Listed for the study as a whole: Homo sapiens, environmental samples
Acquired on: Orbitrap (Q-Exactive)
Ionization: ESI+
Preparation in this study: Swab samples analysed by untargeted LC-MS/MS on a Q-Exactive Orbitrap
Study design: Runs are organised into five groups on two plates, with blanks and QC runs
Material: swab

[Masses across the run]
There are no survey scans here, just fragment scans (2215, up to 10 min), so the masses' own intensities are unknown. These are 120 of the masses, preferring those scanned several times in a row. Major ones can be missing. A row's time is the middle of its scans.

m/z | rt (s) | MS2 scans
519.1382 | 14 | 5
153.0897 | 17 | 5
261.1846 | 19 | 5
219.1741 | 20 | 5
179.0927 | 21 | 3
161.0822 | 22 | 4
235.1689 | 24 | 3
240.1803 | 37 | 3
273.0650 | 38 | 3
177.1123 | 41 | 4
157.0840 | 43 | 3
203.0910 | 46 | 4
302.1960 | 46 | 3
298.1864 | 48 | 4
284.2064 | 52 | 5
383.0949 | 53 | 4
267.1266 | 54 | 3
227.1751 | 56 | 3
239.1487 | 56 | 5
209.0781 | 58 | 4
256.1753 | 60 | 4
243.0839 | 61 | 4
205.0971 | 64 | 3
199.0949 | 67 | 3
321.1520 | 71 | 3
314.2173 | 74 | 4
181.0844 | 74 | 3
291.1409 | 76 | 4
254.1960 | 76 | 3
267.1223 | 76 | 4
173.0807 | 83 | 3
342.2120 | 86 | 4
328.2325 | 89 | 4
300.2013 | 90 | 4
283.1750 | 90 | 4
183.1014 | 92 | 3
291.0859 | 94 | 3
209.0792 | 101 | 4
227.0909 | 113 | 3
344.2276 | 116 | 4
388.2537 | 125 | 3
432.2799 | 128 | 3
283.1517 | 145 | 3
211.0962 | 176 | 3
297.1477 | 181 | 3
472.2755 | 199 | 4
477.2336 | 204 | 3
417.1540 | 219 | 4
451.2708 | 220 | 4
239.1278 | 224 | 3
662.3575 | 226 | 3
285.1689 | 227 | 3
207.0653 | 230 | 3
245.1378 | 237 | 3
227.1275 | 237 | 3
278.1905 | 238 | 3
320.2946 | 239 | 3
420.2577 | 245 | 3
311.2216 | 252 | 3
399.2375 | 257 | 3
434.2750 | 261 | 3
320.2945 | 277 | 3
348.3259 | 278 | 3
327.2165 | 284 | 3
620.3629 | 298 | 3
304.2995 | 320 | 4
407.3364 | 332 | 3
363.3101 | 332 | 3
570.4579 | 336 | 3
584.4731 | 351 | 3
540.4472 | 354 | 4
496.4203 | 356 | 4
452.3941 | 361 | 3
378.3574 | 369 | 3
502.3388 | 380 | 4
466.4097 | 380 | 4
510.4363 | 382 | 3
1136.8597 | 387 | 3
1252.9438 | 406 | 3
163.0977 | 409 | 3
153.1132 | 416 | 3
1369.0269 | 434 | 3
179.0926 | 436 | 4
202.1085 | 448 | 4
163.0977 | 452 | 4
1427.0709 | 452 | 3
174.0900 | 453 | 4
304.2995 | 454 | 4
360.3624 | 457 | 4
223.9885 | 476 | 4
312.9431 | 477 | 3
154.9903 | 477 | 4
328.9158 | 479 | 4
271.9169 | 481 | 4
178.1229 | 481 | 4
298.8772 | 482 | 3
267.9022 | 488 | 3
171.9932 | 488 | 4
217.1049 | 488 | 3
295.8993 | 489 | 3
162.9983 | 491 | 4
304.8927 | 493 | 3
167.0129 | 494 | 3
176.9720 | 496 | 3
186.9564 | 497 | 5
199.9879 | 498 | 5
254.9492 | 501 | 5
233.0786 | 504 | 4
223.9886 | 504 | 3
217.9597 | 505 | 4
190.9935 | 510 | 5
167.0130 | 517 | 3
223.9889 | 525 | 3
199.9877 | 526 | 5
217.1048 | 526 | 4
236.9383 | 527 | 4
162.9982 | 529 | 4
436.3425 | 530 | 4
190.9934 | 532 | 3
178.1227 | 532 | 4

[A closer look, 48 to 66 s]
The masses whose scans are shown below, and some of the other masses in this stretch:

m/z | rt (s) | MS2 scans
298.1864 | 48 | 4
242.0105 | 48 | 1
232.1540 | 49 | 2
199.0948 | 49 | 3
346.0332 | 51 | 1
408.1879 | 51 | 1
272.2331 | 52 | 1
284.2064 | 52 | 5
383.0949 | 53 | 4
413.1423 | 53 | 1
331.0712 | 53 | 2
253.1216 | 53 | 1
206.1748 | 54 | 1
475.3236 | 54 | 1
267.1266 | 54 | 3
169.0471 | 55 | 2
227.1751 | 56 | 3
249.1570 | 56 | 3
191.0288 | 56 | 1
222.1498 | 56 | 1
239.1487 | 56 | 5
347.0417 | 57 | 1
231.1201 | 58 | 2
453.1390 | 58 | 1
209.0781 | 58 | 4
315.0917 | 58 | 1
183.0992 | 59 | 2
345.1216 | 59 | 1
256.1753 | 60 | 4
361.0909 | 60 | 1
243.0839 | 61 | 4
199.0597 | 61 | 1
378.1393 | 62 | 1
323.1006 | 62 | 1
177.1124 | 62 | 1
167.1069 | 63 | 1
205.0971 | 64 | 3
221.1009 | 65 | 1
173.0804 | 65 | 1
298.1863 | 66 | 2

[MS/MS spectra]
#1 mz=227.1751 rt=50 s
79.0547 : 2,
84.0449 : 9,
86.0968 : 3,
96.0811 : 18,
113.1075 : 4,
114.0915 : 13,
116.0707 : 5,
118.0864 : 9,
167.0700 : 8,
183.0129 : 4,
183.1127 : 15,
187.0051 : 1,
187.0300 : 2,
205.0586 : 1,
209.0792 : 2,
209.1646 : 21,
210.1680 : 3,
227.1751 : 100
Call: Ion formula C12H23N2O2+; adduct and structure open. A better scan would help confirm this. (p = 0.91).
Annotated peaks:
m/z 227.1751 precursor
m/z 209.1646 C12H21N2O+ (loss of H2O)
m/z 183.1127 C9H15N2O2+ (loss of C3H8)
m/z 118.0864 C5H12NO2+ (loss of C7H11N)
m/z 116.0707 C5H10NO2+ (loss of C7H13N)
m/z 114.0915 C6H12NO+ (loss of C6H11NO)
m/z 113.1075 C6H13N2+ (loss of C6H10O2)
m/z 96.0811 C6H10N+ (loss of C6H13NO2)
m/z 86.0968 C5H12N+ (loss of C7H11NO2)
m/z 84.0449 C4H6NO+ (loss of C8H17NO)
m/z 79.0547 C6H7+ (loss of C6H16N2O2)

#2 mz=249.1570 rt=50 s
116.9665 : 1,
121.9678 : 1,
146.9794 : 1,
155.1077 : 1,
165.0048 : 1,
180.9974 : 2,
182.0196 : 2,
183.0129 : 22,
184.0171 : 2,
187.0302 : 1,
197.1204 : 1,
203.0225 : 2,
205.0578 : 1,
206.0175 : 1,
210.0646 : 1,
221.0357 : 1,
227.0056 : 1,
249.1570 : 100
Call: Ion formula C12H22N2NaO2+; adduct and structure open. This ion alone may not settle the call.

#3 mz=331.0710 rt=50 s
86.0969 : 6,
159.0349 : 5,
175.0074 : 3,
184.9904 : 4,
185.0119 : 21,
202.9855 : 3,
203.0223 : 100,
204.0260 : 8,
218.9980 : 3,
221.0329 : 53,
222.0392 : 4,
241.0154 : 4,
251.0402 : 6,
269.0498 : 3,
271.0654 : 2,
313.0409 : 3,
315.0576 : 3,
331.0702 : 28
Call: Small ions: 86.0969 C5H12N+. Formula candidates: C11H15N4O6S+, score 0.25. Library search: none.

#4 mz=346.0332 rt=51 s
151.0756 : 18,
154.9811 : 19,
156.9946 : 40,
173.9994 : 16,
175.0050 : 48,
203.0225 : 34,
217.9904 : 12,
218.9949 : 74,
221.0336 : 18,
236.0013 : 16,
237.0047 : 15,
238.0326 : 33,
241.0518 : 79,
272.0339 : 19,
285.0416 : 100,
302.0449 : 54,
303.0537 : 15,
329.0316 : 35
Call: Likely iron adduct ion: FeC12H18O8+. (p = 0.85)

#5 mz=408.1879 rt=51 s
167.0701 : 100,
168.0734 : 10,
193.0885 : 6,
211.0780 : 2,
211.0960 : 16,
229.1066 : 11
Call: Tentatively COc1cc(CC(O)CO)cc(OC)c1OC1OC(CO)C(O)C(O)C1O or a related isomer (C17H26O10, [M+NH4]+). (p = 0.53).
Annotated peaks:
m/z 229.1066 C11H17O5+ (loss of C6H13NO5)
m/z 211.0960 C11H15O4+ (loss of C6H15NO6)
m/z 167.0701 C9H11O3+

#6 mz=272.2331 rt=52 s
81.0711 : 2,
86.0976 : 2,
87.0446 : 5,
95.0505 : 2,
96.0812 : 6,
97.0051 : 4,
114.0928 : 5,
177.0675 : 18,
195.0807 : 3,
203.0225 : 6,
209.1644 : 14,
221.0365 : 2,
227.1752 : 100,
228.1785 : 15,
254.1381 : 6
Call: Precursor loses C2H7N to 227.1752. Small ions: 96.0812 C6H10N+, 87.0446 C4H7O2+. Formula candidates: C14H30N3O2+, score 0.18. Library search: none.

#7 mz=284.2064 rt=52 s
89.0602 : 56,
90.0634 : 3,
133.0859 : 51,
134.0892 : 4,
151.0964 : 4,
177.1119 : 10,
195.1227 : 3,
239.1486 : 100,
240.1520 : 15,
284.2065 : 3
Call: Tentatively 3,6,9,12,15-Pentaoxaheptadecan-1-ol, CCOCCOCCOCCOCCOCCO (C12H26O6, [M+NH4]+). (p = 0.55). Class: Organooxygen compounds.
Annotated peaks:
m/z 284.2065 precursor
m/z 239.1486 C10H23O6+ (loss of C2H7N)
m/z 151.0964 C6H15O4+ (loss of C6H15NO2)
m/z 89.0602 C4H9O2+
Chance of each structure for C12H26O6 [M+NH4]+:
3,6,9,12,15-Pentaoxaheptadecan-1-ol, CCOCCOCCOCCOCCOCCO (55%)
not listed (45%)

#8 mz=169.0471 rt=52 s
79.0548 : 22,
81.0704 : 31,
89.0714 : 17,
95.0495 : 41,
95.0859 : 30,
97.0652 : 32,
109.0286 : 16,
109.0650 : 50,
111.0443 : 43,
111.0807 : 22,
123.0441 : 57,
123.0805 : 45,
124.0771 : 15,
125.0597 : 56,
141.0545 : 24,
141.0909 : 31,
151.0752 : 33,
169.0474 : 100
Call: Best ion formula, uncertain: C6H10NaO4+. A better scan would help confirm this.

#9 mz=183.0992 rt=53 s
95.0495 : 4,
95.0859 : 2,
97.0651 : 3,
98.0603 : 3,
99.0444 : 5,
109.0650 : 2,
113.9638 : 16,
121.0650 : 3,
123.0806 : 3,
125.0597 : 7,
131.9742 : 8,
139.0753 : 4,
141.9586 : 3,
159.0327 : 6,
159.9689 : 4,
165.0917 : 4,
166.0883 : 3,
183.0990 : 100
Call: Ion formula C6H11N6O+; adduct and structure open. Possibly formed in the source.

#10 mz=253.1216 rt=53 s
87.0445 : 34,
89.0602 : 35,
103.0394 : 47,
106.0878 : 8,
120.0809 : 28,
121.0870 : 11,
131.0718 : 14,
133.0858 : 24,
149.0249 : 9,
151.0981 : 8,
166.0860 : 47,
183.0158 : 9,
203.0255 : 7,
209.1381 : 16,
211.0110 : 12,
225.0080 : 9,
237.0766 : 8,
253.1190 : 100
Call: Formula candidates: C9H21N2O4S+, score 0.50. The first would be C9H20N2O4S as [M+H]+. Under C9H21N2O4S+: fragment formulas: 166.0860 C9H12NO2+, 120.0809 C8H10N+, 103.0394 C4H7O3+, 89.0602 C4H9O2+, 87.0445 C4H7O2+. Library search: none.

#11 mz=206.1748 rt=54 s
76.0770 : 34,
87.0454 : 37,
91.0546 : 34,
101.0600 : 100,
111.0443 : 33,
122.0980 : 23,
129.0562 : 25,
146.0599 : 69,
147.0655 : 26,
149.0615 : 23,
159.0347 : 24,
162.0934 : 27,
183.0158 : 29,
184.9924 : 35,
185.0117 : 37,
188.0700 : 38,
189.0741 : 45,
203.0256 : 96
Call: Ion C10H24NO3+, likely [M+NH4]+ of C10H20O3; structure open. Much of the strong signal is not assigned to this ion.

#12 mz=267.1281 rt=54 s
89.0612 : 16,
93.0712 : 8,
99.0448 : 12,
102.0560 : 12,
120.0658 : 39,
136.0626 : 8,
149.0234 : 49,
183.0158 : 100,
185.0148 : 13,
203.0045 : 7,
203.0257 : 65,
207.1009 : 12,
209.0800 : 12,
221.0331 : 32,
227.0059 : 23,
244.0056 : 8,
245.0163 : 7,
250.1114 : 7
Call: Formula: undetermined. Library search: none.

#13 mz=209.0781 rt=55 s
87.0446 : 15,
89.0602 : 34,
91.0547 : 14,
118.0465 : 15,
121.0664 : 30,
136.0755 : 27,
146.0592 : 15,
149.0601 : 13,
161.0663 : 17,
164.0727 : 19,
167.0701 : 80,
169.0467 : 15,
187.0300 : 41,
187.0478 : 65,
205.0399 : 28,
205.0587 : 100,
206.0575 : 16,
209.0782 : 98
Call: Small ions: 89.0602 C4H9O2+, 87.0446 C4H7O2+. Formula: undetermined. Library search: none.

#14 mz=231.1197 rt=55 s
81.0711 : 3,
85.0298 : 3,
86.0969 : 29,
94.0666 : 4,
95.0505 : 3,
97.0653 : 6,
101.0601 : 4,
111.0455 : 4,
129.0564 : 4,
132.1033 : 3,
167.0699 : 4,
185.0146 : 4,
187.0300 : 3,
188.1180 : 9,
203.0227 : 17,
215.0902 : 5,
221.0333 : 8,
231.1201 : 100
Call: Formula: undetermined. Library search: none.

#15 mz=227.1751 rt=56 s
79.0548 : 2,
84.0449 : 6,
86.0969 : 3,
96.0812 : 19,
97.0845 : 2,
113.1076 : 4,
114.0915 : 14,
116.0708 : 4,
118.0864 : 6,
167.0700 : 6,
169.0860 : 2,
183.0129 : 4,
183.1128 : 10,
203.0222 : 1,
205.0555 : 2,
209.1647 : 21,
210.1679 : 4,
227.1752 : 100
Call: Ion formula C12H23N2O2+; adduct and structure open. A better scan would help confirm this. (p = 0.91).
Annotated peaks:
m/z 227.1752 precursor
m/z 209.1647 C12H21N2O+ (loss of H2O)
m/z 183.1128 C9H15N2O2+ (loss of C3H8)
m/z 118.0864 C5H12NO2+ (loss of C7H11N)
m/z 116.0708 C5H10NO2+ (loss of C7H13N)
m/z 114.0915 C6H12NO+ (loss of C6H11NO)
m/z 113.1076 C6H13N2+ (loss of C6H10O2)
m/z 96.0812 C6H10N+ (loss of C6H13NO2)
m/z 86.0969 C5H12N+ (loss of C7H11NO2)
m/z 84.0449 C4H6NO+ (loss of C8H17NO)
m/z 79.0548 C6H7+ (loss of C6H16N2O2)

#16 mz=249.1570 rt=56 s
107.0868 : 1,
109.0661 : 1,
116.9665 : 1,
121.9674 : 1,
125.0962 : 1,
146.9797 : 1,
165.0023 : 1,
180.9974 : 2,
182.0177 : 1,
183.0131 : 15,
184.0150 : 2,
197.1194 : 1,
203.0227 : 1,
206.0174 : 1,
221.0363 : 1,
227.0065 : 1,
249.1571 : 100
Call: Ion formula C12H22N2NaO2+; adduct and structure open. This ion alone may not settle the call.

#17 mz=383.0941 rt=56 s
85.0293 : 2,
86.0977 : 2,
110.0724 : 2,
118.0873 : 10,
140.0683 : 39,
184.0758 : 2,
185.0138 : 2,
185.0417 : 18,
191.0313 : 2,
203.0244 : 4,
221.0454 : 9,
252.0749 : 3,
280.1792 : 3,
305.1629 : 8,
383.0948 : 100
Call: Ion formula C15H20NaO10+; adduct and structure open.

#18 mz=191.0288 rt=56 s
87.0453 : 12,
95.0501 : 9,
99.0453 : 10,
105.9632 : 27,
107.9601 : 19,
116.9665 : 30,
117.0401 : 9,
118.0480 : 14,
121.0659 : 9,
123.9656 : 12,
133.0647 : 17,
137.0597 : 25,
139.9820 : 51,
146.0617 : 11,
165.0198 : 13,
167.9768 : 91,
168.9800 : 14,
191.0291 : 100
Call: Likely calcium adduct ion: CaC5H13NO2S+. (p = 0.54)

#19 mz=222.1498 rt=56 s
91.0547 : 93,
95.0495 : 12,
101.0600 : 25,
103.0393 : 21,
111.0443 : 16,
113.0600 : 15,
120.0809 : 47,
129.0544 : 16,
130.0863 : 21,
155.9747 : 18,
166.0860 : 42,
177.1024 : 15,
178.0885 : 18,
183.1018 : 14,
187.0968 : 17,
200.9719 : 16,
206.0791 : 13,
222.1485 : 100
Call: Best ion formula, uncertain: C13H20NO2+. (p = 0.85).
Annotated peaks:
m/z 222.1485 precursor
m/z 166.0860 C9H12NO2+ (loss of C4H8)
m/z 130.0863 C6H12NO2+ (loss of C7H8)
m/z 120.0809 C8H10N+ (loss of C5H10O2)
m/z 113.0600 C6H9O2+ (loss of C7H11N)
m/z 111.0443 C6H7O2+ (loss of C7H13N)
m/z 101.0600 C5H9O2+ (loss of C8H11N)
m/z 95.0495 C6H7O+ (loss of C7H13NO)
m/z 91.0547 C7H7+ (loss of C6H13NO2)

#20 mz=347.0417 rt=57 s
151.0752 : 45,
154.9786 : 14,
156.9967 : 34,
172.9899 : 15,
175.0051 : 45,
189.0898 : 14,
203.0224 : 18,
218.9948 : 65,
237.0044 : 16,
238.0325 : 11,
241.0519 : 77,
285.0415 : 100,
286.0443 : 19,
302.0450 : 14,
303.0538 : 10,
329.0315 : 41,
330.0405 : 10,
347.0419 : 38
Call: Precursor loses H2O to 329.0315. Formula candidates: C12H10F3N4O3S+, score 0.11. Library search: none.

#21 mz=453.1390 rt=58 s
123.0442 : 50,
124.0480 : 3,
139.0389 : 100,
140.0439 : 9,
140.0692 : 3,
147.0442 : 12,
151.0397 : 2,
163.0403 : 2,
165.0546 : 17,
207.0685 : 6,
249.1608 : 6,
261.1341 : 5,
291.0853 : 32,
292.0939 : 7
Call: Tentatively Catechin 7-O-glucopyranoside, OCC1OC(Oc2cc(O)c3c(c2)OC(c2ccc(O)c(O)c2)C(O)C3)C(O)C(O)C1O or a related isomer (C21H24O11, [M+H]+). (p = 0.50). Class: Flavonoids.
Annotated peaks:
m/z 291.0853 C15H15O6+ (loss of C6H10O5)
m/z 165.0546 C9H9O3+
m/z 147.0442 C9H7O2+
m/z 139.0389 C7H7O3+
m/z 123.0442 C7H7O2+

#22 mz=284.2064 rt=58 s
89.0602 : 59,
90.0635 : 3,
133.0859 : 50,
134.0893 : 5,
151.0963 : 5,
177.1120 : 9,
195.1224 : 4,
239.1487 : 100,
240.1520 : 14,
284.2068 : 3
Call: Tentatively 3,6,9,12,15-Pentaoxaheptadecan-1-ol, CCOCCOCCOCCOCCOCCO (C12H26O6, [M+NH4]+). (p = 0.55). Class: Organooxygen compounds.
Annotated peaks:
m/z 284.2068 precursor
m/z 239.1487 C10H23O6+ (loss of C2H7N)
m/z 151.0963 C6H15O4+ (loss of C6H15NO2)
m/z 89.0602 C4H9O2+
Chance of each structure for C12H26O6 [M+NH4]+:
3,6,9,12,15-Pentaoxaheptadecan-1-ol, CCOCCOCCOCCOCCOCCO (55%)
not listed (45%)

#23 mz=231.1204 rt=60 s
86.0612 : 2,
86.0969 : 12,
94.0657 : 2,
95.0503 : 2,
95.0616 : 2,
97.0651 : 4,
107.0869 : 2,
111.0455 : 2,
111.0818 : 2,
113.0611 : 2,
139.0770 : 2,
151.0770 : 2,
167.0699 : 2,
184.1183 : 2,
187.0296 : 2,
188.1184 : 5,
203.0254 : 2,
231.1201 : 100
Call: Small ions: 94.0657 C6H8N+, 86.0969 C5H12N+. Formula: undetermined. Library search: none.

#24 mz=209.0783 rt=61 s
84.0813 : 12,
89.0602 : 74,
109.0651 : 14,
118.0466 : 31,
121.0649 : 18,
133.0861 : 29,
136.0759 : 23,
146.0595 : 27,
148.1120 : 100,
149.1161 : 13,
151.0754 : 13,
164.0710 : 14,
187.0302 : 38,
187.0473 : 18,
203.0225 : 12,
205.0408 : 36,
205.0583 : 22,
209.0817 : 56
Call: Small ions: 136.0759 C8H10NO+, 109.0651 C7H9O+, 89.0602 C4H9O2+. Formula: undetermined. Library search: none.

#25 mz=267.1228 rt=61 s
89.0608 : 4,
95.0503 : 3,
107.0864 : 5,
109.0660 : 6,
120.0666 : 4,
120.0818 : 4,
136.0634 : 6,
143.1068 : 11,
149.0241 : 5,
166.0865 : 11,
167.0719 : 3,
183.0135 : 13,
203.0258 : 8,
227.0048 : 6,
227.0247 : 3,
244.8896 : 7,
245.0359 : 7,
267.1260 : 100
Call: Small ions: 143.1068 C8H15O2+, 107.0864 C8H11+. Formula: undetermined. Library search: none.

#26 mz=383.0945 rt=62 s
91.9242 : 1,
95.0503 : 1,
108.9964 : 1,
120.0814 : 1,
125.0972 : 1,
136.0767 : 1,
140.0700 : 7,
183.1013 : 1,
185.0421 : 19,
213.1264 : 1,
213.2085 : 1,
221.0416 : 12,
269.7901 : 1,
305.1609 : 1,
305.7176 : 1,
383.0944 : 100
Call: Ion C15H20NaO10+, likely [M+Na]+ of C15H20O10; structure open. (p = 0.95).
Annotated peaks:
m/z 383.0944 precursor
m/z 221.0416 C9H10NaO5+ (loss of C6H10O5)
m/z 185.0421 C6H10NaO5+ (loss of C9H10O5)
m/z 183.1013 C10H15O3+ (loss of C5H5NaO7)
m/z 125.0972 C8H13O+
Chance of each structure for C15H20O10 [M+Na]+:
Benzoic acid + 1O, 2MeO, O-Hex, COc1cc(C(=O)OC2OC(CO)C(O)C(O)C2O)cc(OC)c1O (11%)
Glucosyringic acid, COc1cc(C(=O)O)cc(OC)c1OC1OC(CO)C(O)C(O)C1O (10%)
COc1cc(C(=O)OC2OC(CO)C(O)C(O)C2O)cc(O)c1OC (6%)
not listed (73%)

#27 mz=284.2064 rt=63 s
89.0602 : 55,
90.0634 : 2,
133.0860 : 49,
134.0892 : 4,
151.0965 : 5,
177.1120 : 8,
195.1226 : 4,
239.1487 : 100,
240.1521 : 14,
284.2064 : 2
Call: Tentatively 3,6,9,12,15-Pentaoxaheptadecan-1-ol, CCOCCOCCOCCOCCOCCO (C12H26O6, [M+NH4]+). (p = 0.55).
Annotated peaks:
m/z 284.2064 precursor
m/z 239.1487 C10H23O6+ (loss of C2H7N)
m/z 151.0965 C6H15O4+ (loss of C6H15NO2)
m/z 89.0602 C4H9O2+
Chance of each structure for C12H26O6 [M+NH4]+:
3,6,9,12,15-Pentaoxaheptadecan-1-ol, CCOCCOCCOCCOCCOCCO (55%)
not listed (45%)

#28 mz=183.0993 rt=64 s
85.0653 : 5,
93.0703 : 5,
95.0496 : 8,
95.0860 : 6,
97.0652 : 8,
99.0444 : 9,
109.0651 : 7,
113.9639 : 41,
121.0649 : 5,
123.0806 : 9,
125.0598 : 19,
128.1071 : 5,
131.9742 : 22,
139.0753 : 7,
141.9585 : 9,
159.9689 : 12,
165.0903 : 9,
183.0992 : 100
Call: Small ions: 125.0598 C7H9O2+, 109.0651 C7H9O+, 85.0653 C5H9O+. Formula: undetermined. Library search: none.

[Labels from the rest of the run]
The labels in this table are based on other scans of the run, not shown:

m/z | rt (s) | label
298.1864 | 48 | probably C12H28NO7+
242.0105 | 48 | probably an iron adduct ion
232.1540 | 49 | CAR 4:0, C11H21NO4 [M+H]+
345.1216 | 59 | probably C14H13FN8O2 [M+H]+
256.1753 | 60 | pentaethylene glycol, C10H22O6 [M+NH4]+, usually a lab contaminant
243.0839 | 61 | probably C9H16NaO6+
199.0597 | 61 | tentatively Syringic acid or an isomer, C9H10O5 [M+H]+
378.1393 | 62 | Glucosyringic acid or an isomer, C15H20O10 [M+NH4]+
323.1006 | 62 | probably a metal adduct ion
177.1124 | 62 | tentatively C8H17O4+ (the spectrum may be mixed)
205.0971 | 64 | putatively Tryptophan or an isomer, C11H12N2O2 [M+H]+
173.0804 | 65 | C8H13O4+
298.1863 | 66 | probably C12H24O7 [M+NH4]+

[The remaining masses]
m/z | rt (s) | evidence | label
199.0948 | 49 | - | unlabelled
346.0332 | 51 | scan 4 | probably an iron adduct ion
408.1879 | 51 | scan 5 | tentatively COc1cc(CC(O)CO)cc(OC)c1OC1OC(CO)C(O)C(O)C1O or an isomer, C17H26O10 [M+NH4]+
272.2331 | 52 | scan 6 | unlabelled
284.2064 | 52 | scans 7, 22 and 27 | tentatively 3,6,9,12,15-Pentaoxaheptadecan-1-ol, C12H26O6 [M+NH4]+, usually a lab contaminant
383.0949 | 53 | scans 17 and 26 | probably C15H20O10 [M+Na]+
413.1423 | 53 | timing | probably [M+Na]+ of the molecule that gives 408.1879 (tentatively COc1cc(CC(O)CO)cc(OC)c1OC1OC(CO)C(O)C(O)C1O or an isomer)
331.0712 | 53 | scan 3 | unlabelled
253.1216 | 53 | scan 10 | unlabelled
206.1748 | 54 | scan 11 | probably C10H20O3 [M+NH4]+ (the spectrum may be mixed)
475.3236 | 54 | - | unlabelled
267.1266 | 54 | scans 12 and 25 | unlabelled
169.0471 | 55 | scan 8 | tentatively C6H10NaO4+
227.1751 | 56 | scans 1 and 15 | probably C12H23N2O2+
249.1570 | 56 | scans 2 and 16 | probably C12H22N2NaO2+
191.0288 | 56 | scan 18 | probably a calcium adduct ion
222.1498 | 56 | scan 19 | tentatively C13H20NO2+
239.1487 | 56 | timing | probably [M+H]+ of the molecule that gives 256.1753 (pentaethylene glycol), usually a lab contaminant
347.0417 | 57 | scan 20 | unlabelled
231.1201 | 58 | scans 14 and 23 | unlabelled
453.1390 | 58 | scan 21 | tentatively Catechin 7-O-glucopyranoside or an isomer, C21H24O11 [M+H]+
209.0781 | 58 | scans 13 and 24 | unlabelled
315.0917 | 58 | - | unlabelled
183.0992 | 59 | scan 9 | probably C6H11N6O+
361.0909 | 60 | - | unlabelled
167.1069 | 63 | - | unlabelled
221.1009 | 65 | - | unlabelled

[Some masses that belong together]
- At 51 s, 2 masses probably come from one molecule, tentatively COc1cc(CC(O)CO)cc(OC)c1OC1OC(CO)C(O)C(O)C1O or an isomer (C17H26O10): 408.1879 [M+NH4]+ and 413.1423 [M+Na]+.
- At 60 s, 2 masses probably come from one molecule, pentaethylene glycol (C10H22O6), usually a lab contaminant: 256.1753 [M+NH4]+ and 239.1487 [M+H]+.